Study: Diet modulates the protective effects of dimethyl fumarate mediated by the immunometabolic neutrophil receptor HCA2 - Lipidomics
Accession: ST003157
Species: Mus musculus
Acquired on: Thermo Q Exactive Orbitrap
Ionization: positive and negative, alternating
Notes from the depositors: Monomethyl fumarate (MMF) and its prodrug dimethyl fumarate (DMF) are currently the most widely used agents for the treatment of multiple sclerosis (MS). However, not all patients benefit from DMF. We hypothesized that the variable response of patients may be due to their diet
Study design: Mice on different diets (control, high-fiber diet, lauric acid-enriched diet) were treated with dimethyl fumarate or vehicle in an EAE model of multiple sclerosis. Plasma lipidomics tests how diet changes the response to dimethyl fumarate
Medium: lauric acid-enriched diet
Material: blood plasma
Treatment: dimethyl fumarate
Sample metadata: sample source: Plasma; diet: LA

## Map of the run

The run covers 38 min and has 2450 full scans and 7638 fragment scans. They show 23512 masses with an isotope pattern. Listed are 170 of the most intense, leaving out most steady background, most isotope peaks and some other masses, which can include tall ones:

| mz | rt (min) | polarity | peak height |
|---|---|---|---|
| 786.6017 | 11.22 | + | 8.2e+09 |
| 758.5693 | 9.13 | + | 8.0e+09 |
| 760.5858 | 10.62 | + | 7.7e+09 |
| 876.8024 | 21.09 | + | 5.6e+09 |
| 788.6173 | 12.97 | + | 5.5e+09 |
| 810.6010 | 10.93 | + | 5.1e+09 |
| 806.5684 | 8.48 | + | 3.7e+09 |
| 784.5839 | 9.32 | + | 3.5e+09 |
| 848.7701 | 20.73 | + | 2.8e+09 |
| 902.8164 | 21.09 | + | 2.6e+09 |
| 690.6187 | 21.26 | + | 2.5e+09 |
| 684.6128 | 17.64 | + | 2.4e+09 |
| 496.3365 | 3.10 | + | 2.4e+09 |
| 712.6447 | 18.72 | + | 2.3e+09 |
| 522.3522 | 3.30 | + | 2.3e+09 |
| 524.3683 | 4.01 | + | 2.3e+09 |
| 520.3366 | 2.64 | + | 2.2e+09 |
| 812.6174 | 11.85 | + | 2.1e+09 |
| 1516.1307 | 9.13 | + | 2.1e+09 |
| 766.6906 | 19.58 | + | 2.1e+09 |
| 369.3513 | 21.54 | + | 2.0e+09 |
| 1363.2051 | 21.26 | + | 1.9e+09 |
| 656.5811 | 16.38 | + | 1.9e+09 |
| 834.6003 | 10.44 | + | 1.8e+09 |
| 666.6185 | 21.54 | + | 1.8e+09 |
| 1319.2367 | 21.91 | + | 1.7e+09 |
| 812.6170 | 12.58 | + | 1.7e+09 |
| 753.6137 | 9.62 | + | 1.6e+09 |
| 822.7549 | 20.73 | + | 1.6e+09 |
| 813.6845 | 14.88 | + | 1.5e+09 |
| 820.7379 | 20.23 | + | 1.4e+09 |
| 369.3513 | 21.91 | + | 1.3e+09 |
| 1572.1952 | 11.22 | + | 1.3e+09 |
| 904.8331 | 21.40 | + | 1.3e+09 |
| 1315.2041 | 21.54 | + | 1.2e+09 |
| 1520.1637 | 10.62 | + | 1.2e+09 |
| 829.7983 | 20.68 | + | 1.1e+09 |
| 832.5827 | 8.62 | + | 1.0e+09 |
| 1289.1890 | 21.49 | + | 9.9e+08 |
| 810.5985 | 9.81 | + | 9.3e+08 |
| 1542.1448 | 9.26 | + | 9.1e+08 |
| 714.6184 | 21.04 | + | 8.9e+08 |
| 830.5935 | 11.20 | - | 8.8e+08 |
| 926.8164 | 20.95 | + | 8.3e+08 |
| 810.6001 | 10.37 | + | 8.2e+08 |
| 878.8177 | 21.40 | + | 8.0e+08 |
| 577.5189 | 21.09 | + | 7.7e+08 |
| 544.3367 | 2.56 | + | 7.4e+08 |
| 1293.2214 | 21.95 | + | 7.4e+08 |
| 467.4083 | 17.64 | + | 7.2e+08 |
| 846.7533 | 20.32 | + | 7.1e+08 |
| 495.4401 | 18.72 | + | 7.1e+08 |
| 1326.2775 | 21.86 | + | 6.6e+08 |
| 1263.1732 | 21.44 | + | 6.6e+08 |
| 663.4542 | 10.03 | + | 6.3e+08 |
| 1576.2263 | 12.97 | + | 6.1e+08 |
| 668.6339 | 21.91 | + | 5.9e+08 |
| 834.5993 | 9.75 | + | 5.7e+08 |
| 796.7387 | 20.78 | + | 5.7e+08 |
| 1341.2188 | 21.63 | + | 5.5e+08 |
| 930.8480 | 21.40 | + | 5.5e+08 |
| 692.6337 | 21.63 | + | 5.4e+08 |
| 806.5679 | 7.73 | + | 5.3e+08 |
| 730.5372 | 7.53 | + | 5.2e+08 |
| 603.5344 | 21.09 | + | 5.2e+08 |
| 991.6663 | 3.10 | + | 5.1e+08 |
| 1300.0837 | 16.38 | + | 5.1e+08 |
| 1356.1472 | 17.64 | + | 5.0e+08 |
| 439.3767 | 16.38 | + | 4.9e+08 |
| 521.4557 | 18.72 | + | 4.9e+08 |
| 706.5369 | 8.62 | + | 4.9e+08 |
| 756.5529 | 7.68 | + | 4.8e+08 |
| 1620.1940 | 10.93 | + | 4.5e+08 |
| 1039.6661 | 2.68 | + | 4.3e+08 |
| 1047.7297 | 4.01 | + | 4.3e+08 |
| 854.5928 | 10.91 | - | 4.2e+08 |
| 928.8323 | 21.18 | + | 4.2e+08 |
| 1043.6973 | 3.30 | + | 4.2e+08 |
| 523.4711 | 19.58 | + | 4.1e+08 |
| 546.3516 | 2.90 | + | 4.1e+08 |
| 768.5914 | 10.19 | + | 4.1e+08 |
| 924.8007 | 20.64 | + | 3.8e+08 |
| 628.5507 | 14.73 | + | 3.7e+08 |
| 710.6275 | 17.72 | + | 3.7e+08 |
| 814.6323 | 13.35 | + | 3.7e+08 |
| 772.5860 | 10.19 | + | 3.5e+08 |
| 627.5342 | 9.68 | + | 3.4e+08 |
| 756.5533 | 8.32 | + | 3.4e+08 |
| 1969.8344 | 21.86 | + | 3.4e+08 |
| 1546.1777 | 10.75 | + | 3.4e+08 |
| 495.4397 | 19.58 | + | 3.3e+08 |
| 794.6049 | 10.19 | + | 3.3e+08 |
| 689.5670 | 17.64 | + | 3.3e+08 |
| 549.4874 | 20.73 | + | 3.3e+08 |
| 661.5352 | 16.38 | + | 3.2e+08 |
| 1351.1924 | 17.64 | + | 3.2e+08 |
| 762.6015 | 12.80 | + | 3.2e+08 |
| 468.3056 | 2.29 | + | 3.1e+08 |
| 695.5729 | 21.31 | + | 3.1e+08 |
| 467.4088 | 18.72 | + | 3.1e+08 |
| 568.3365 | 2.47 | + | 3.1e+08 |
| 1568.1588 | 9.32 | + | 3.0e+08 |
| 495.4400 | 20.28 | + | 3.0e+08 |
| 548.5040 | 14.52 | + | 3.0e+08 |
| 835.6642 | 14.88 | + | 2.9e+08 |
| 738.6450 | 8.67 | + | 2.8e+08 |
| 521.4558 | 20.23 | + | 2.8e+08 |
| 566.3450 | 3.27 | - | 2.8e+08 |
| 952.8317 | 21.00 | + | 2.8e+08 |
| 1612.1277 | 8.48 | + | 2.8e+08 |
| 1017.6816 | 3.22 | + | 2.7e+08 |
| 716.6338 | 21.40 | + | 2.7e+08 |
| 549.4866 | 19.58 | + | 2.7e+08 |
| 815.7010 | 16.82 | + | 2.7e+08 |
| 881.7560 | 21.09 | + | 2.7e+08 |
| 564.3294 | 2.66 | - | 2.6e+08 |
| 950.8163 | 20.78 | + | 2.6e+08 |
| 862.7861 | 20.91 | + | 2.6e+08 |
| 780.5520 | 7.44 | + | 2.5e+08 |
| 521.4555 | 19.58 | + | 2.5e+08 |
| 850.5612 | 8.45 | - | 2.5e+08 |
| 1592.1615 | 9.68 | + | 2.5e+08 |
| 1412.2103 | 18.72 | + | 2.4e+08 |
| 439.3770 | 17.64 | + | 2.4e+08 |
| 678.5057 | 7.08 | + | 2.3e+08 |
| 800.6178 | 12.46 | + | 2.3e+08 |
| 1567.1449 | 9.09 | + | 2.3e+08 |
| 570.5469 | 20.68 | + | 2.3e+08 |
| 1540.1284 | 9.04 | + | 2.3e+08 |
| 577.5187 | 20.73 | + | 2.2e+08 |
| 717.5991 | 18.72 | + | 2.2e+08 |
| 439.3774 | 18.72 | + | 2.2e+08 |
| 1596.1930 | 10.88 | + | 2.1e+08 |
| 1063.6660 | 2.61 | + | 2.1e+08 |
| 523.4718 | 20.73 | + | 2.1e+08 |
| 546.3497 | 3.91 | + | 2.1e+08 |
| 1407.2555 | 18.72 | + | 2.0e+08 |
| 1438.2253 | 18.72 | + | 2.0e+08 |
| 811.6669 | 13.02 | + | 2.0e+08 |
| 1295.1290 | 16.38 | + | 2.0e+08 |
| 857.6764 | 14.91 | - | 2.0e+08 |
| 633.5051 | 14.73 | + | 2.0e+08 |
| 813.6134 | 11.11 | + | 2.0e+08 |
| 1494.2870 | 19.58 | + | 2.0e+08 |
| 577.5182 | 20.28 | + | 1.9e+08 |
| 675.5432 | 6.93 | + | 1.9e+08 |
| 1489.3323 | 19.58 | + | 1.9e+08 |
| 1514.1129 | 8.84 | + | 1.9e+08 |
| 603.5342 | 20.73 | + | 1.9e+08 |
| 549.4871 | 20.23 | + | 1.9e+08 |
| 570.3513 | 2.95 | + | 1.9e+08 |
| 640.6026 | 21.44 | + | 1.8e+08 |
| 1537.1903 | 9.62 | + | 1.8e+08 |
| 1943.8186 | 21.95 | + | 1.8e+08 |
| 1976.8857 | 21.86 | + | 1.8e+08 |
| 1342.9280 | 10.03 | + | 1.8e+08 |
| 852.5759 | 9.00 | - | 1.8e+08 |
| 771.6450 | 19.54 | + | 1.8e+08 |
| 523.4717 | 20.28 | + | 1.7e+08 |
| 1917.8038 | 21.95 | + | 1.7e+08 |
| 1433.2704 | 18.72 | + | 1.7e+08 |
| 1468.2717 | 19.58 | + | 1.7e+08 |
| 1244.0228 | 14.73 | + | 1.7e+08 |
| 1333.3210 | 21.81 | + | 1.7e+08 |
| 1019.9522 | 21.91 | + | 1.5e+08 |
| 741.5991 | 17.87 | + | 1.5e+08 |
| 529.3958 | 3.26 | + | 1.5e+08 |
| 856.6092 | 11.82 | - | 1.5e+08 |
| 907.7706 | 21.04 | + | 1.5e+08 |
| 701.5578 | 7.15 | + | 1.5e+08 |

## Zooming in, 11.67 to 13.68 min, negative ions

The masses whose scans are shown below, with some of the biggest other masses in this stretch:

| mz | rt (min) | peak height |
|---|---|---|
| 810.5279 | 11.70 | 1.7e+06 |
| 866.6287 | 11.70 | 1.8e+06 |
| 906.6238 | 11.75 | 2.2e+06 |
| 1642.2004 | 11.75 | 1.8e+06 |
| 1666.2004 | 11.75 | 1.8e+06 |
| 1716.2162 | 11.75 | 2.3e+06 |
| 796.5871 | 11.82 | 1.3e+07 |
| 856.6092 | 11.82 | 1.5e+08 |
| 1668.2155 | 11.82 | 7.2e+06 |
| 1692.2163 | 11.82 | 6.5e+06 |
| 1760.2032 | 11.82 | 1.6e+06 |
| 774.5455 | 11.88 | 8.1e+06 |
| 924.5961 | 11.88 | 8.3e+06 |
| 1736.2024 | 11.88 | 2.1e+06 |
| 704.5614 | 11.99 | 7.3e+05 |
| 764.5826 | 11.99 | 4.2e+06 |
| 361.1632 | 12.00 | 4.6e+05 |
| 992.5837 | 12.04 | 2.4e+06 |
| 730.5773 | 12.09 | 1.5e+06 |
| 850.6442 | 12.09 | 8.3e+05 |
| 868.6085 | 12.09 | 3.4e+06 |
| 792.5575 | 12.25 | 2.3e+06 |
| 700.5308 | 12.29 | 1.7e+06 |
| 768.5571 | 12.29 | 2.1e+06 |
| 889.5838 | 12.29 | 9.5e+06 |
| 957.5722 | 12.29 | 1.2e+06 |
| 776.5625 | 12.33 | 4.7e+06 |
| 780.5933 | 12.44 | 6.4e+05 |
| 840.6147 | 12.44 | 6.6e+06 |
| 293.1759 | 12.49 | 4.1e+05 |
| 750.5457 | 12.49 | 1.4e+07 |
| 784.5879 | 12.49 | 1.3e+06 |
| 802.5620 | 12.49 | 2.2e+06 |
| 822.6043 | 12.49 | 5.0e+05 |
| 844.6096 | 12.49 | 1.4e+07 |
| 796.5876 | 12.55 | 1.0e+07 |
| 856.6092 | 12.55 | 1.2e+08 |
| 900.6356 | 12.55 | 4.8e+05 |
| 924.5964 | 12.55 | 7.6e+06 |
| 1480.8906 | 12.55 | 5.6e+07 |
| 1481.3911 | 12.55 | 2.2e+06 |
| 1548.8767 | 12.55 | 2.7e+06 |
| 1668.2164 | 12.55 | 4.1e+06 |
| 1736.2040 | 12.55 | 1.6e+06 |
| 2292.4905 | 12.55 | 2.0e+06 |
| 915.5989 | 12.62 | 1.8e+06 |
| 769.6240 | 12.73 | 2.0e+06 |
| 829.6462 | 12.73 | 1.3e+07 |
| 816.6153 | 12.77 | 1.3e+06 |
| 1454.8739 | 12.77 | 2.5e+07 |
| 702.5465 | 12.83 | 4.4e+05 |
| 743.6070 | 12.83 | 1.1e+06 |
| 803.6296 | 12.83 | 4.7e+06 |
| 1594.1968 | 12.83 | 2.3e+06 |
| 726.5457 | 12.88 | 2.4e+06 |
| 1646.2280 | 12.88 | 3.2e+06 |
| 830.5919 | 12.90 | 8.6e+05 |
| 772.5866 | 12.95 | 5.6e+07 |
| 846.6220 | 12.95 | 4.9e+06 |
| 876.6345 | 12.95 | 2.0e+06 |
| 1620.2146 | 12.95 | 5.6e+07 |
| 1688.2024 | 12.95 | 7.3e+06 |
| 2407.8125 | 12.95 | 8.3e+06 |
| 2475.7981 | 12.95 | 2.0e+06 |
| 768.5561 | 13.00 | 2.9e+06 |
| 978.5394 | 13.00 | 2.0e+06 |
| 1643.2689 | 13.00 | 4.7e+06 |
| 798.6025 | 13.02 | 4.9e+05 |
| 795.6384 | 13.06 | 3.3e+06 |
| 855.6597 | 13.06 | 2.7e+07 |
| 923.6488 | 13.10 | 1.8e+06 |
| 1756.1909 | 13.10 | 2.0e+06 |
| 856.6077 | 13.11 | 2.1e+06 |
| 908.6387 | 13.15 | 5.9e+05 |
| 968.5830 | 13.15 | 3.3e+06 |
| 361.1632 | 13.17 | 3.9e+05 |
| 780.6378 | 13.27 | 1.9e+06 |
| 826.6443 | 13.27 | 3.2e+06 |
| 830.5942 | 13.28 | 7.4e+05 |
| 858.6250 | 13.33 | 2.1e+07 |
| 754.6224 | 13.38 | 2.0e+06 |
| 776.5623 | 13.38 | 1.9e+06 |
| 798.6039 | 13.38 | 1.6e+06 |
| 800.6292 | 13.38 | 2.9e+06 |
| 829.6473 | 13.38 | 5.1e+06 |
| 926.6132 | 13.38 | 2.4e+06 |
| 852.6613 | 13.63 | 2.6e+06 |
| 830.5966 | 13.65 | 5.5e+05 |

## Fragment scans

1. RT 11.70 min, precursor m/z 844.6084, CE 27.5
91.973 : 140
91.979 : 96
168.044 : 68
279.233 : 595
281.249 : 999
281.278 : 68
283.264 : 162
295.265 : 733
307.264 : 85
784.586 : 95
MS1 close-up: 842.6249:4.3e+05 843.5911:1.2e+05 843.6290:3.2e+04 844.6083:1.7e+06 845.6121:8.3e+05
The fragments point to phosphatidylcholine: PC 18:1_19:1, C45H86NO8P, [M+HCOO]-. Double-bond positions are not determined.
Assigned peaks: 168.044: C4H11NO4P-; 279.233: C18H31O2-; 281.249: C18H33O2-; 283.264: C18H35O2-; 295.265: C19H35O2-; 307.264: C20H35O2-; 784.586: C44H83NO8P- (loss of C2H4O2)

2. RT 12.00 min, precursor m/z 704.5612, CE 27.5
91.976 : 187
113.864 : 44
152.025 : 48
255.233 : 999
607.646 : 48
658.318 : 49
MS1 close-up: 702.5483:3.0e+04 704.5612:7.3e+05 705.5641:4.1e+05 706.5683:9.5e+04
Probably PE O-34:0, C39H80NO7P, as [M-H]-.
Assigned peaks: 255.233: C16H31O2-

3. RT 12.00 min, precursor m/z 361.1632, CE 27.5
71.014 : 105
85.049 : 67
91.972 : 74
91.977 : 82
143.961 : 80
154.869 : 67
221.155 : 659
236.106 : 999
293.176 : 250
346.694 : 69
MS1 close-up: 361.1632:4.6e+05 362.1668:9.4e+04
Fragments with one fitting formula: 71.014 C3H3O2-. Ranked ion formulas (unconfirmed): C20H25O6- 0.25. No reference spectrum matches.

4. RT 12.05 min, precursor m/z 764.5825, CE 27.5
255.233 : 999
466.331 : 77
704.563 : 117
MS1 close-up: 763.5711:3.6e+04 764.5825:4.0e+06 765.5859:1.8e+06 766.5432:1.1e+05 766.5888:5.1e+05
C41H83NO9P-; most likely C40H82NO7P as [M+HCOO]-. No structure assigned. Class: Glycerophospholipids.
Assigned peaks: 255.233: C16H31O2-; 466.331: C23H49NO6P-; 704.563: C39H79NO7P- (loss of C2H4O2)

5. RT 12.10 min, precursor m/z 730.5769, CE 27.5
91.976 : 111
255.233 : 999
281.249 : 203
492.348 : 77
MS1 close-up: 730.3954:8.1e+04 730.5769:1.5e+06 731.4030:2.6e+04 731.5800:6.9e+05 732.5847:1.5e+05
C41H81NO7P-; most likely C41H82NO7P as [M-H]-. No structure assigned.
Assigned peaks: 255.233: C16H31O2-; 281.249: C18H33O2-; 492.348: C25H51NO6P-

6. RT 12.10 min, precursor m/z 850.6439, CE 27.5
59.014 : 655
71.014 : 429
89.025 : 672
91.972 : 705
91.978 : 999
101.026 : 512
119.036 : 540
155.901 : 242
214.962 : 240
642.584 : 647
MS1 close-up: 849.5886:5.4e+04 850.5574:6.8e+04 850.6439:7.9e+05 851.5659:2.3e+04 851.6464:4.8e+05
Fragments with one fitting formula: 89.025 C3H5O3-, 71.014 C3H3O2-, 59.014 C2H3O2-. Often a marker: 89.025 (lactate); isomers are possible. Formula: undetermined. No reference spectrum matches.

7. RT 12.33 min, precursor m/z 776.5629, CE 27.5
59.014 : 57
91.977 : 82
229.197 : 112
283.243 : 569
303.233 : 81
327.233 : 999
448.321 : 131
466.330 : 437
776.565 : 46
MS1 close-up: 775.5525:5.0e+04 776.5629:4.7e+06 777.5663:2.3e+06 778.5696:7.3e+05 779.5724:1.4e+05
A weak lead: PE O-40:6, C45H80NO7P, [M-H]-.
Assigned peaks: 59.014: C2H3O2-; 229.197: C17H25-; 283.243: C21H31-; 303.233: C20H31O2-; 448.321: C23H47NO5P-; 776.565: C45H79NO7P- precursor

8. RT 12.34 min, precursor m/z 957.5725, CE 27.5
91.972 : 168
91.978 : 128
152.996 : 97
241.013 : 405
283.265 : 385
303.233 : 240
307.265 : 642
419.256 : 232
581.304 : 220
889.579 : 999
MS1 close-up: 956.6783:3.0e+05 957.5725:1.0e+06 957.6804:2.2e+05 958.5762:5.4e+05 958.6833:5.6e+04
Probably PI 38:2, C47H87O13P, as [M-H+HCOONa]-. Another ion of the same compound would help confirm this.
Assigned peaks: 283.265: C18H35O2-

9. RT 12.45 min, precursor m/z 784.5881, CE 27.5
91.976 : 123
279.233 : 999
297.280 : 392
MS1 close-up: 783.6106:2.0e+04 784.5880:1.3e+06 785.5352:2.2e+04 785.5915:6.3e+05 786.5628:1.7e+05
C44H83NO8P-; most likely C44H84NO8P as [M-H]-. No structure assigned.
Assigned peaks: 279.233: C18H31O2-; 297.280: C19H37O2-

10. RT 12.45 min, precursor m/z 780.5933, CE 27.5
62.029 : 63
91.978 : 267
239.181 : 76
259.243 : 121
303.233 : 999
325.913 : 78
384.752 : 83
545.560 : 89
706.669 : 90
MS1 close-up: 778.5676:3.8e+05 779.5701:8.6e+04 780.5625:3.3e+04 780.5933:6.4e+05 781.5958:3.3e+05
C45H83NO7P-; most likely C45H84NO7P as [M-H]-. No structure assigned.
Assigned peaks: 259.243: C19H31-; 303.233: C20H31O2-

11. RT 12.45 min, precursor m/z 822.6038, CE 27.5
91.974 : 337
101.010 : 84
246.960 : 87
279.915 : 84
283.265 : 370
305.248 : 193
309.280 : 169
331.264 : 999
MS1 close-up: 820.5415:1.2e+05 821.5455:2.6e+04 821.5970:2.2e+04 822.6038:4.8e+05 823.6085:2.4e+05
C47H85NO8P-; most likely C47H86NO8P as [M-H]-. No structure assigned.
Assigned peaks: 283.265: C18H35O2-; 305.248: C20H33O2-; 309.280: C20H37O2-; 331.264: C22H35O2-
Candidates for C47H86NO8P [M-H]-, with the chance of each: 0.19 CCCCCC=CCC=CCC=CCC=CCCCCCC(=O)OC(COC(=O)CCCCCCCCCCCCCCCCC)COP(=O)(O)OCCN(C)C; 0.10 CCCCCC=CCC=CCC=CCC=CCCCCCC(=O)OCC(COP(=O)(O)OCCN(C)C)OC(=O)CCCCCCCCCCCCCCCCC; 0.05 CCCCCC=CCC=CCC=CCCCCCCC(=O)OCC(COP(=O)(O)OCCN(C)C)OC(=O)CCCCCCCCCC=CCCCCCCCC; 0.66 other

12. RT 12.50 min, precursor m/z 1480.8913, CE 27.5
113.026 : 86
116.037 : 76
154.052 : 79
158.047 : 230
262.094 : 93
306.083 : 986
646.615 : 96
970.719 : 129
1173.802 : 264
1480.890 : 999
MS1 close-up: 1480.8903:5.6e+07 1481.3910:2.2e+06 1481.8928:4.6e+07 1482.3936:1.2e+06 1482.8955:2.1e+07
Tentative composition C73H130N3O27-.
Assigned peaks: 113.026: C5H5O3-; 116.037: C4H6NO3-; 154.052: C7H8NO3-; 158.047: C6H8NO4-; 262.094: C10H16NO7-; 306.083: C11H16NO9-; 1480.890: C73H130N3O27- precursor

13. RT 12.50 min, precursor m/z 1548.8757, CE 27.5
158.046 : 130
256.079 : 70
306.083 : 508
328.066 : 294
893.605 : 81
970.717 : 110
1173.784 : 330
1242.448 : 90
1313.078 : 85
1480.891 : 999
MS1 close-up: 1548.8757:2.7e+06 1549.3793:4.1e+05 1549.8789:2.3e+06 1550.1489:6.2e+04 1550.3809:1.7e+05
C74H131N3NaO29-; most likely C73H131N3O27 as [M-H+HCOONa]-. No structure assigned. Another ion of the same compound would help confirm this.
Assigned peaks: 158.046: C6H8NO4-

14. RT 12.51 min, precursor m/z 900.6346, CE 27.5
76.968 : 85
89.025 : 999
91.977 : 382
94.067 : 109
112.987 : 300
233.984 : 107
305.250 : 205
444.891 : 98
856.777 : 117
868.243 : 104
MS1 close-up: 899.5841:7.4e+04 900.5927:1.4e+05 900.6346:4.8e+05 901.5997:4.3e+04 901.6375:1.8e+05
Fragments with one fitting formula: 94.067 C6H8N-, 89.025 C3H5O3-. Often a marker: 89.025 (lactate); isomers are possible. Formula: undetermined. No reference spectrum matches.

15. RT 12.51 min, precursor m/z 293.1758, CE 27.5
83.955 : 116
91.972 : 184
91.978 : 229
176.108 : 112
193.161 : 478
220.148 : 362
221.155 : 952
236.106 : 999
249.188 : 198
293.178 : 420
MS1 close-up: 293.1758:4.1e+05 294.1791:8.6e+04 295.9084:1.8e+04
Likely CC(C)(C)C1=CC(O)(CCC(=O)O)C=C(C(C)(C)C)C1=O or a close isomer (C17H26O4, [M-H]-). Class: Prenol lipids.
Assigned peaks: 193.161: C13H21O-; 221.155: C14H21O2- (loss of C3H4O2); 249.188: C16H25O2- (loss of CO2); 293.178: C17H25O4- precursor
Candidates for C17H26O4 [M-H]-, with the chance of each: 0.43 CC(C)(C)C1=CC(O)(CCC(=O)O)C=C(C(C)(C)C)C1=O; 0.57 other

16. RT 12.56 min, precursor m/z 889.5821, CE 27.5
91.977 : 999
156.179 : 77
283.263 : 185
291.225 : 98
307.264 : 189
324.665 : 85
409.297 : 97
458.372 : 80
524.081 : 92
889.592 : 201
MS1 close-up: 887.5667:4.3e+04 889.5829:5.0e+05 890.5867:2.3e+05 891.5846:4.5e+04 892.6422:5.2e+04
This mass peaks at the same time as that of scan 8, and the two masses fit one molecule, C47H87O13P, as [M-H+HCOONa]- there and [M-H]- here. So this ion is probably C47H86O13P-.
Assigned peaks: 283.263: C18H35O2-; 307.264: C20H35O2-; 409.297: C24H41O5-; 889.592: C47H86O13P- precursor

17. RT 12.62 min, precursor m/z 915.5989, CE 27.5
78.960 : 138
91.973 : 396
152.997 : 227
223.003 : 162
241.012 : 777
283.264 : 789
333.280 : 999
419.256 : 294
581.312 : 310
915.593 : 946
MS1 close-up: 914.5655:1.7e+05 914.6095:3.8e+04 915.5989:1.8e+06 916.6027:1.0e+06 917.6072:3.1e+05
Lipid: PI 18:0_22:3 (C49H89O13P, [M-H]-). Chain lengths come from the fragments; sn-positions and double-bond positions are open.
Assigned peaks: 78.960: O3P-; 152.997: C3H6O5P-; 223.003: C6H8O7P-; 241.012: C6H10O8P-; 283.264: C18H35O2-; 333.280: C22H37O2-; 419.256: C21H40O6P-; 581.312: C27H50O11P-; 915.593: C49H88O13P- precursor

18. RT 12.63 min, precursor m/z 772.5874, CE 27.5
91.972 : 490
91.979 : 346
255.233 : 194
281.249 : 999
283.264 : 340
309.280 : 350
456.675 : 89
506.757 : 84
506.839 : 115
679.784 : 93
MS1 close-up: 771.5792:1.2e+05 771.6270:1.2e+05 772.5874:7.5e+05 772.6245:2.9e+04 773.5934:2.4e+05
Probably PE 38:1, C43H84NO8P, as [M-H]-.
Assigned peaks: 255.233: C16H31O2-; 281.249: C18H33O2-; 283.264: C18H35O2-; 309.280: C20H37O2-

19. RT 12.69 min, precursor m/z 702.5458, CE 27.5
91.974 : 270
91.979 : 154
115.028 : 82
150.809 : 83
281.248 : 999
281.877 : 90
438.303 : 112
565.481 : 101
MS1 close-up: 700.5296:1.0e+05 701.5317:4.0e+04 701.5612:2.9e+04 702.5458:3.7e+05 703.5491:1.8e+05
C39H77NO7P-; most likely C39H78NO7P as [M-H]-. No structure assigned. Class: Glycerophospholipids.
Assigned peaks: 281.248: C18H33O2-; 438.303: C21H45NO6P-

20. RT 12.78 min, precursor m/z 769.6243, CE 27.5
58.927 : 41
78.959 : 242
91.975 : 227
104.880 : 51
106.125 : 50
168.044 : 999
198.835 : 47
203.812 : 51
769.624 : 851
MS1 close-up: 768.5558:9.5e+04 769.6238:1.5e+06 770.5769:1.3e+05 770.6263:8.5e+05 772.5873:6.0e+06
A weak lead: SM 39:2;O2, C44H87N2O6P, [M-H]-.
Assigned peaks: 78.959: O3P-; 168.044: C4H11NO4P-; 769.624: C44H86N2O6P- precursor

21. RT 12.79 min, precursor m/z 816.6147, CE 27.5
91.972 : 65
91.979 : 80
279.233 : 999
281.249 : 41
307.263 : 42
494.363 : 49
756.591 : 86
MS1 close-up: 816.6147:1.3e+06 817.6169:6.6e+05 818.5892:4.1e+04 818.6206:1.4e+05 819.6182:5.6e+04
C45H87NO9P-; most likely C44H86NO7P as [M+HCOO]-. No structure assigned. Class: Glycerophospholipids.
Assigned peaks: 279.233: C18H31O2-; 281.249: C18H33O2-; 307.263: C20H35O2-; 494.363: C25H53NO6P-; 756.591: C43H83NO7P- (loss of C2H4O2)

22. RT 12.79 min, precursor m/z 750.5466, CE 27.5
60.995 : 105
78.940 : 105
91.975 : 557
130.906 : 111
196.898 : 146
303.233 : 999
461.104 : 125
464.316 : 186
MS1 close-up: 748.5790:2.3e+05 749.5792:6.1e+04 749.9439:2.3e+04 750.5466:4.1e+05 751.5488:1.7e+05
C43H77NO7P-; most likely C43H78NO7P as [M-H]-. No structure assigned.
Assigned peaks: 303.233: C20H31O2-; 464.316: C23H47NO6P-

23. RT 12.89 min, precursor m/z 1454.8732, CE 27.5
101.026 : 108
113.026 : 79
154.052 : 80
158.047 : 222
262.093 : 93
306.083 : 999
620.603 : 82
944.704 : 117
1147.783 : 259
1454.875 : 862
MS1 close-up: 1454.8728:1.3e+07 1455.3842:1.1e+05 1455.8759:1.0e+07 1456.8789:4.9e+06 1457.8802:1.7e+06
Tentative composition C71H128N3O27-.
Assigned peaks: 101.026: C4H5O3-; 113.026: C5H5O3-; 154.052: C7H8NO3-; 158.047: C6H8NO4-; 262.093: C10H16NO7-; 306.083: C11H16NO9-; 1454.875: C71H128N3O27- precursor

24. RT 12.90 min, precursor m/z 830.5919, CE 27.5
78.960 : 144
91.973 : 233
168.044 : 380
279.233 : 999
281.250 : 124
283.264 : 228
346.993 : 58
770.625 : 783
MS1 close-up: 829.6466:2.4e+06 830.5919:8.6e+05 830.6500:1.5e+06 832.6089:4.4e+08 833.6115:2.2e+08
C45H85NO10P-; most likely C44H84NO8P as [M+HCOO]-. No structure assigned.
Assigned peaks: 78.960: O3P-; 168.044: C4H11NO4P-; 279.233: C18H31O2-; 281.250: C18H33O2-; 283.264: C18H35O2-

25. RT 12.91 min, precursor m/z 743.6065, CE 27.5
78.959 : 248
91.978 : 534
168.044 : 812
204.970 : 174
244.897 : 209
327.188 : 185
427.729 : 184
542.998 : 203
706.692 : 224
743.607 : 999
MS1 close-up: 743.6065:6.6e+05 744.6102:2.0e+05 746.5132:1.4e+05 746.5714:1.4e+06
Probably SM 37:1;O2, C42H85N2O6P, as [M-H]-.
Assigned peaks: 78.959: O3P-; 168.044: C4H11NO4P-; 743.607: C42H84N2O6P- precursor

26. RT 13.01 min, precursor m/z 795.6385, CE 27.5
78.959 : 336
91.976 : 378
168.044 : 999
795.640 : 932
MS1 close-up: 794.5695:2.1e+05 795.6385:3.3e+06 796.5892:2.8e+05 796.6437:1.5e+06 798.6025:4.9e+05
Probably SM 41:3;O2, C46H89N2O6P, as [M-H]-.
Assigned peaks: 78.959: O3P-; 168.044: C4H11NO4P-; 795.640: C46H88N2O6P- precursor

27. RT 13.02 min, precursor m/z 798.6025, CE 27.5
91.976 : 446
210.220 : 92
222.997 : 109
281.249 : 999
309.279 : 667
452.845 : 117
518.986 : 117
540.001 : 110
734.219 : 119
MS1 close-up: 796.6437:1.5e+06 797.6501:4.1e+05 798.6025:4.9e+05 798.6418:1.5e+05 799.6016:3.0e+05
Tentative composition C45H85NO8P-. Class: Glycerophospholipids.
Assigned peaks: 281.249: C18H33O2-; 309.279: C20H37O2-
Candidates for C45H86NO8P [M-H]-, with the chance of each: 0.11 CCCCCCC=CCCCCCCCCCCCC(=O)OC(COC(=O)CCCCCCCCCC=CCCCCCC)COP(=O)(O)OCCN(C)C; 0.89 other

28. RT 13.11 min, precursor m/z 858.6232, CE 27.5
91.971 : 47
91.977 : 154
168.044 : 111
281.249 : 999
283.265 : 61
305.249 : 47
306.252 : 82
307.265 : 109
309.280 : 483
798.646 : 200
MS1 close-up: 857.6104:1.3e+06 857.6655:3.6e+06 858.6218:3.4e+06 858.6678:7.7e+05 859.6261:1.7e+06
C47H89NO10P-; most likely C46H88NO8P as [M+HCOO]-. No structure assigned. Class: Glycerophospholipids.
Assigned peaks: 168.044: C4H11NO4P-; 281.249: C18H33O2-; 283.265: C18H35O2-; 305.249: C20H33O2-; 307.265: C20H35O2-; 309.280: C20H37O2-

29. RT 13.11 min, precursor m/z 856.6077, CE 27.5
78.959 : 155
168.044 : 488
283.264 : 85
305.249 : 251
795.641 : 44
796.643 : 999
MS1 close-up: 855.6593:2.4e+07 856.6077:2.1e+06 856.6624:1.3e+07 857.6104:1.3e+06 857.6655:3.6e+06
Tentative composition C47H87NO10P-. Much of the strong signal is not assigned to this ion. The spectrum may be mixed.

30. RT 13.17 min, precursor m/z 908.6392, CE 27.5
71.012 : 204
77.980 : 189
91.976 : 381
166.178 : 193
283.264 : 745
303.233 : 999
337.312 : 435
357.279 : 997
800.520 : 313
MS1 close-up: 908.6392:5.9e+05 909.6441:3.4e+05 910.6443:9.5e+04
Probably PC 42:5, C50H90NO8P, as [M+HCOO]-.
Assigned peaks: 283.264: C18H35O2-; 303.233: C20H31O2-; 337.312: C22H41O2-; 357.279: C24H37O2-

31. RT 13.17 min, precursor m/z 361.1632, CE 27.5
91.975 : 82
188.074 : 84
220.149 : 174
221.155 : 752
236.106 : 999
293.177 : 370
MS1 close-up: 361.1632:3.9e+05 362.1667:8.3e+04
Ranked ion formulas (unconfirmed): C20H25O6- 0.23. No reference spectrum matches.

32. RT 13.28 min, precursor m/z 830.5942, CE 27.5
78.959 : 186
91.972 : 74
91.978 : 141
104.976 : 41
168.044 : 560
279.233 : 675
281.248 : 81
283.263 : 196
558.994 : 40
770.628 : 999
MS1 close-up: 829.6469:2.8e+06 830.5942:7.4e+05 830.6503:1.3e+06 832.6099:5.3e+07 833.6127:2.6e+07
Ion formula C45H85NO10P-; adduct and structure open. Class: Glycerophospholipids. The spectrum may be mixed.
Assigned peaks: 78.959: O3P-; 104.976: C2H2O3P-; 168.044: C4H11NO4P-; 279.233: C18H31O2-; 281.248: C18H33O2-; 283.263: C18H35O2-

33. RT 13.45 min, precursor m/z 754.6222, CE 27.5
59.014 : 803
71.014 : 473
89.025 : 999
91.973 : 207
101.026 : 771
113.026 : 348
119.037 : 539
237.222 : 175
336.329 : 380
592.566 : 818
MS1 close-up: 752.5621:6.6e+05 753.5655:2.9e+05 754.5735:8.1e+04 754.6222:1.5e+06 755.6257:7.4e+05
C44H84NO8-; most likely C44H85NO8 as [M-H]-. No structure assigned. Class: Sphingolipids.
Assigned peaks: 59.014: C2H3O2-; 71.014: C3H3O2-; 89.025: C3H5O3-; 101.026: C4H5O3-; 119.037: C4H7O4-; 237.222: C16H29O-; 336.329: C22H42NO-; 592.566: C38H74NO3-

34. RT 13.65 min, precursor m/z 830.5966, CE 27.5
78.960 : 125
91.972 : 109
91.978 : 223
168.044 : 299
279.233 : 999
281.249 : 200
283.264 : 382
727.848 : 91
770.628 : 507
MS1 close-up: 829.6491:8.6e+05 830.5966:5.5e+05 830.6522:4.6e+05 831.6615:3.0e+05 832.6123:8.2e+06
C45H85NO10P-; most likely C44H84NO8P as [M+HCOO]-. No structure assigned.
Assigned peaks: 78.960: O3P-; 168.044: C4H11NO4P-; 279.233: C18H31O2-; 281.249: C18H33O2-; 283.264: C18H35O2-

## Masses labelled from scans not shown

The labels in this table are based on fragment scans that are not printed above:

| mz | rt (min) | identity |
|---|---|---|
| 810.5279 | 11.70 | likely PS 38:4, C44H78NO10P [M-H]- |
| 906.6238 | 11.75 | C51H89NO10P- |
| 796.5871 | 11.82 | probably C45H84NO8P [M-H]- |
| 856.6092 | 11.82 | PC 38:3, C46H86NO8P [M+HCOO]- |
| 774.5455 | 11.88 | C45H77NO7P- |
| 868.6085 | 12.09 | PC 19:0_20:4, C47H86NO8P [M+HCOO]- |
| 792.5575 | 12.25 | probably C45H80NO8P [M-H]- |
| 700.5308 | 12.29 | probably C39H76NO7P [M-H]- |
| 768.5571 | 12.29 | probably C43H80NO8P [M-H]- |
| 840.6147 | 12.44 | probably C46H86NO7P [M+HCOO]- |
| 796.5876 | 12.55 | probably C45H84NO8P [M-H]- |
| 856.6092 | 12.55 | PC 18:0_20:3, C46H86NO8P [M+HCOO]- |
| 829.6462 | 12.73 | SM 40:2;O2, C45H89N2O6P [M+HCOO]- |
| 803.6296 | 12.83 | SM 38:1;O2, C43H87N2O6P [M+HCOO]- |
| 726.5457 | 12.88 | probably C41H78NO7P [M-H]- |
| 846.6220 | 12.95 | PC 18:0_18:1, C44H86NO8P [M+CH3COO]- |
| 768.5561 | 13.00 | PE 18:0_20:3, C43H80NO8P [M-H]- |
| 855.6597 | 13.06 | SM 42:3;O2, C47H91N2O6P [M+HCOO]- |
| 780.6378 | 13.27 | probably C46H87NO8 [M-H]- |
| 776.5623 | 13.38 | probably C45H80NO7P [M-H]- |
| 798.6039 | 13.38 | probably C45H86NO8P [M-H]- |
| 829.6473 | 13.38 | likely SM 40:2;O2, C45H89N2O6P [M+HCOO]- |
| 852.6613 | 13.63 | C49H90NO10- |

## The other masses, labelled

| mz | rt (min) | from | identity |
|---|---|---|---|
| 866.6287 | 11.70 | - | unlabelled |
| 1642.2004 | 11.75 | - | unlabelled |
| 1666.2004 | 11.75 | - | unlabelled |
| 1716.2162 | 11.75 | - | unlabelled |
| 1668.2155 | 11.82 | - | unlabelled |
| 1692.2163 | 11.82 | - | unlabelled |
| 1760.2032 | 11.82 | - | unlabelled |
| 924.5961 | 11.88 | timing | probably [M+HCOO+HCOONa]- of the molecule that gives 856.6092 (PC 38:3) |
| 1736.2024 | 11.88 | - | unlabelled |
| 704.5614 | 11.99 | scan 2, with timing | likely PE O-34:0, C39H80NO7P [M-H]-, though it may just be an in-source fragment of the molecule that gives 764.5826 (C40H82NO7P) |
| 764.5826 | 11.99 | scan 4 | probably C40H82NO7P [M+HCOO]- |
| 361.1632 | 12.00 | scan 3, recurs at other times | unlabelled (perhaps background, or a peak's tail) |
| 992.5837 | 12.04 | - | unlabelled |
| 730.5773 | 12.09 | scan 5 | probably C41H82NO7P [M-H]- |
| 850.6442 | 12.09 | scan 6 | unlabelled |
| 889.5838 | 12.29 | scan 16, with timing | probably [M-H]- of the molecule that gives 957.5722 (likely PI 38:2) |
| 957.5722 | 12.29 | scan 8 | likely PI 38:2, C47H87O13P [M-H+HCOONa]- |
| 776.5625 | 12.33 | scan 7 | tentatively PE O-40:6, C45H80NO7P [M-H]- |
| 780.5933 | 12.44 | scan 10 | probably C45H84NO7P [M-H]- |
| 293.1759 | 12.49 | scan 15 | likely CC(C)(C)C1=CC(O)(CCC(=O)O)C=C(C(C)(C)C)C1=O or an isomer, C17H26O4 [M-H]-, usually a lab contaminant |
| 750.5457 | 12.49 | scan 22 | probably C43H78NO7P [M-H]- |
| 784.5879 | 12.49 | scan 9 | probably C44H84NO8P [M-H]- |
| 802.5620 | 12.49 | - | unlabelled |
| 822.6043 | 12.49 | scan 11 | probably C47H86NO8P [M-H]- |
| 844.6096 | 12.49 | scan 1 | PC 18:1_19:1, C45H86NO8P [M+HCOO]- |
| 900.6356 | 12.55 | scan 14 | unlabelled |
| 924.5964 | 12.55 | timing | probably [M+HCOO+HCOONa]- of the molecule that gives 856.6092 (PC 18:0_20:3) |
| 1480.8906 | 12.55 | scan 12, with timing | probably [M-H]- of the molecule that gives 1548.8767 (C73H131N3O27) |
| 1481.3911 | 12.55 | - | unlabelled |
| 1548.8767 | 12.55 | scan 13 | probably C73H131N3O27 [M-H+HCOONa]- |
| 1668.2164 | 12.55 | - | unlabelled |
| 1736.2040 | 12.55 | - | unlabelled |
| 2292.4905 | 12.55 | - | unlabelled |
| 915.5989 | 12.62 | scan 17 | PI 18:0_22:3, C49H89O13P [M-H]- |
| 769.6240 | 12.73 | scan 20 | tentatively SM 39:2;O2, C44H87N2O6P [M-H]- |
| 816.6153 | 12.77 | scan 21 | probably C44H86NO7P [M+HCOO]- |
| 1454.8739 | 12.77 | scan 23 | tentatively C71H128N3O27- |
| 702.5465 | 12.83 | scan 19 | probably C39H78NO7P [M-H]- |
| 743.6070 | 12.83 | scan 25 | likely SM 37:1;O2, C42H85N2O6P [M-H]- |
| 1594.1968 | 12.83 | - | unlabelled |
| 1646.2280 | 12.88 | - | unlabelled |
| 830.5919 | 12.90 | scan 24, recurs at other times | probably C44H84NO8P [M+HCOO]- (perhaps background, or a peak's tail) |
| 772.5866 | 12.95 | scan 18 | likely PE 38:1, C43H84NO8P [M-H]- |
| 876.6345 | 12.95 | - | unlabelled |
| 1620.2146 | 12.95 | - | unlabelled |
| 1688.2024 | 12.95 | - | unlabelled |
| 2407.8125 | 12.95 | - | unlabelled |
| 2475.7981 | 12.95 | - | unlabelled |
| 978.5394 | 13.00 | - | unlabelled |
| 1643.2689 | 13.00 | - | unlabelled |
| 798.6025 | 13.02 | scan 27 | tentatively C45H85NO8P- |
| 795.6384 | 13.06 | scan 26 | likely SM 41:3;O2, C46H89N2O6P [M-H]- |
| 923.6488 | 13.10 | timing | probably [M+HCOO+HCOONa]- of the molecule that gives 855.6597 (SM 42:3;O2) |
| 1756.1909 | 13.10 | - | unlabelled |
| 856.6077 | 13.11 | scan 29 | tentatively C47H87NO10P- (the spectrum may be mixed) |
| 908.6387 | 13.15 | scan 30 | likely PC 42:5, C50H90NO8P [M+HCOO]- |
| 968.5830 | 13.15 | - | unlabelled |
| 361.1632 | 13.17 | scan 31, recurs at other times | unlabelled (perhaps background, or a peak's tail) |
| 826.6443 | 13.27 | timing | probably [M+HCOO]- of the molecule that gives 780.6378 (C46H87NO8) |
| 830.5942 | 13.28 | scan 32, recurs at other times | C45H85NO10P- (the spectrum may be mixed) (perhaps background, or a peak's tail) |
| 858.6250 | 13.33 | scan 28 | probably C46H88NO8P [M+HCOO]- |
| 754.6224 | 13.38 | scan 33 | probably C44H85NO8 [M-H]- |
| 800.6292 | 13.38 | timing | probably [M+HCOO]- of the molecule that gives 754.6224 (C44H85NO8) |
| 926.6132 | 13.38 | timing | probably [M+HCOO+HCOONa]- of the molecule that gives 858.6250 (C46H88NO8P) |
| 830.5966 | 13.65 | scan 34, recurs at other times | probably C44H84NO8P [M+HCOO]- (perhaps background, or a peak's tail) |

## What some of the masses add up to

- At 11.82 min, 2 masses probably come from one molecule, PC 38:3 (C46H86NO8P): 856.6092 [M+HCOO]- and 924.5961 [M+HCOO+HCOONa]-.
- At 12.29 min, 2 masses probably come from one molecule, likely PI 38:2 (C47H87O13P): 957.5722 [M-H+HCOONa]- and 889.5838 [M-H]-.
- At 12.55 min, 2 masses probably come from one molecule, PC 18:0_20:3 (C46H86NO8P): 856.6092 [M+HCOO]- and 924.5964 [M+HCOO+HCOONa]-.
- At 12.55 min, 2 masses probably come from one molecule, C73H131N3O27: 1548.8767 [M-H+HCOONa]- and 1480.8906 [M-H]-.
- At 13.06 min, 2 masses probably come from one molecule, SM 42:3;O2 (C47H91N2O6P): 855.6597 [M+HCOO]- and 923.6488 [M+HCOO+HCOONa]-.
- At 13.27 min, 2 masses probably come from one molecule, C46H87NO8: 780.6378 [M-H]- and 826.6443 [M+HCOO]-.
- At 13.33 min, 2 masses probably come from one molecule, C46H88NO8P: 858.6250 [M+HCOO]- and 926.6132 [M+HCOO+HCOONa]-.
- At 13.38 min, 2 masses probably come from one molecule, C44H85NO8: 754.6224 [M-H]- and 800.6292 [M+HCOO]-.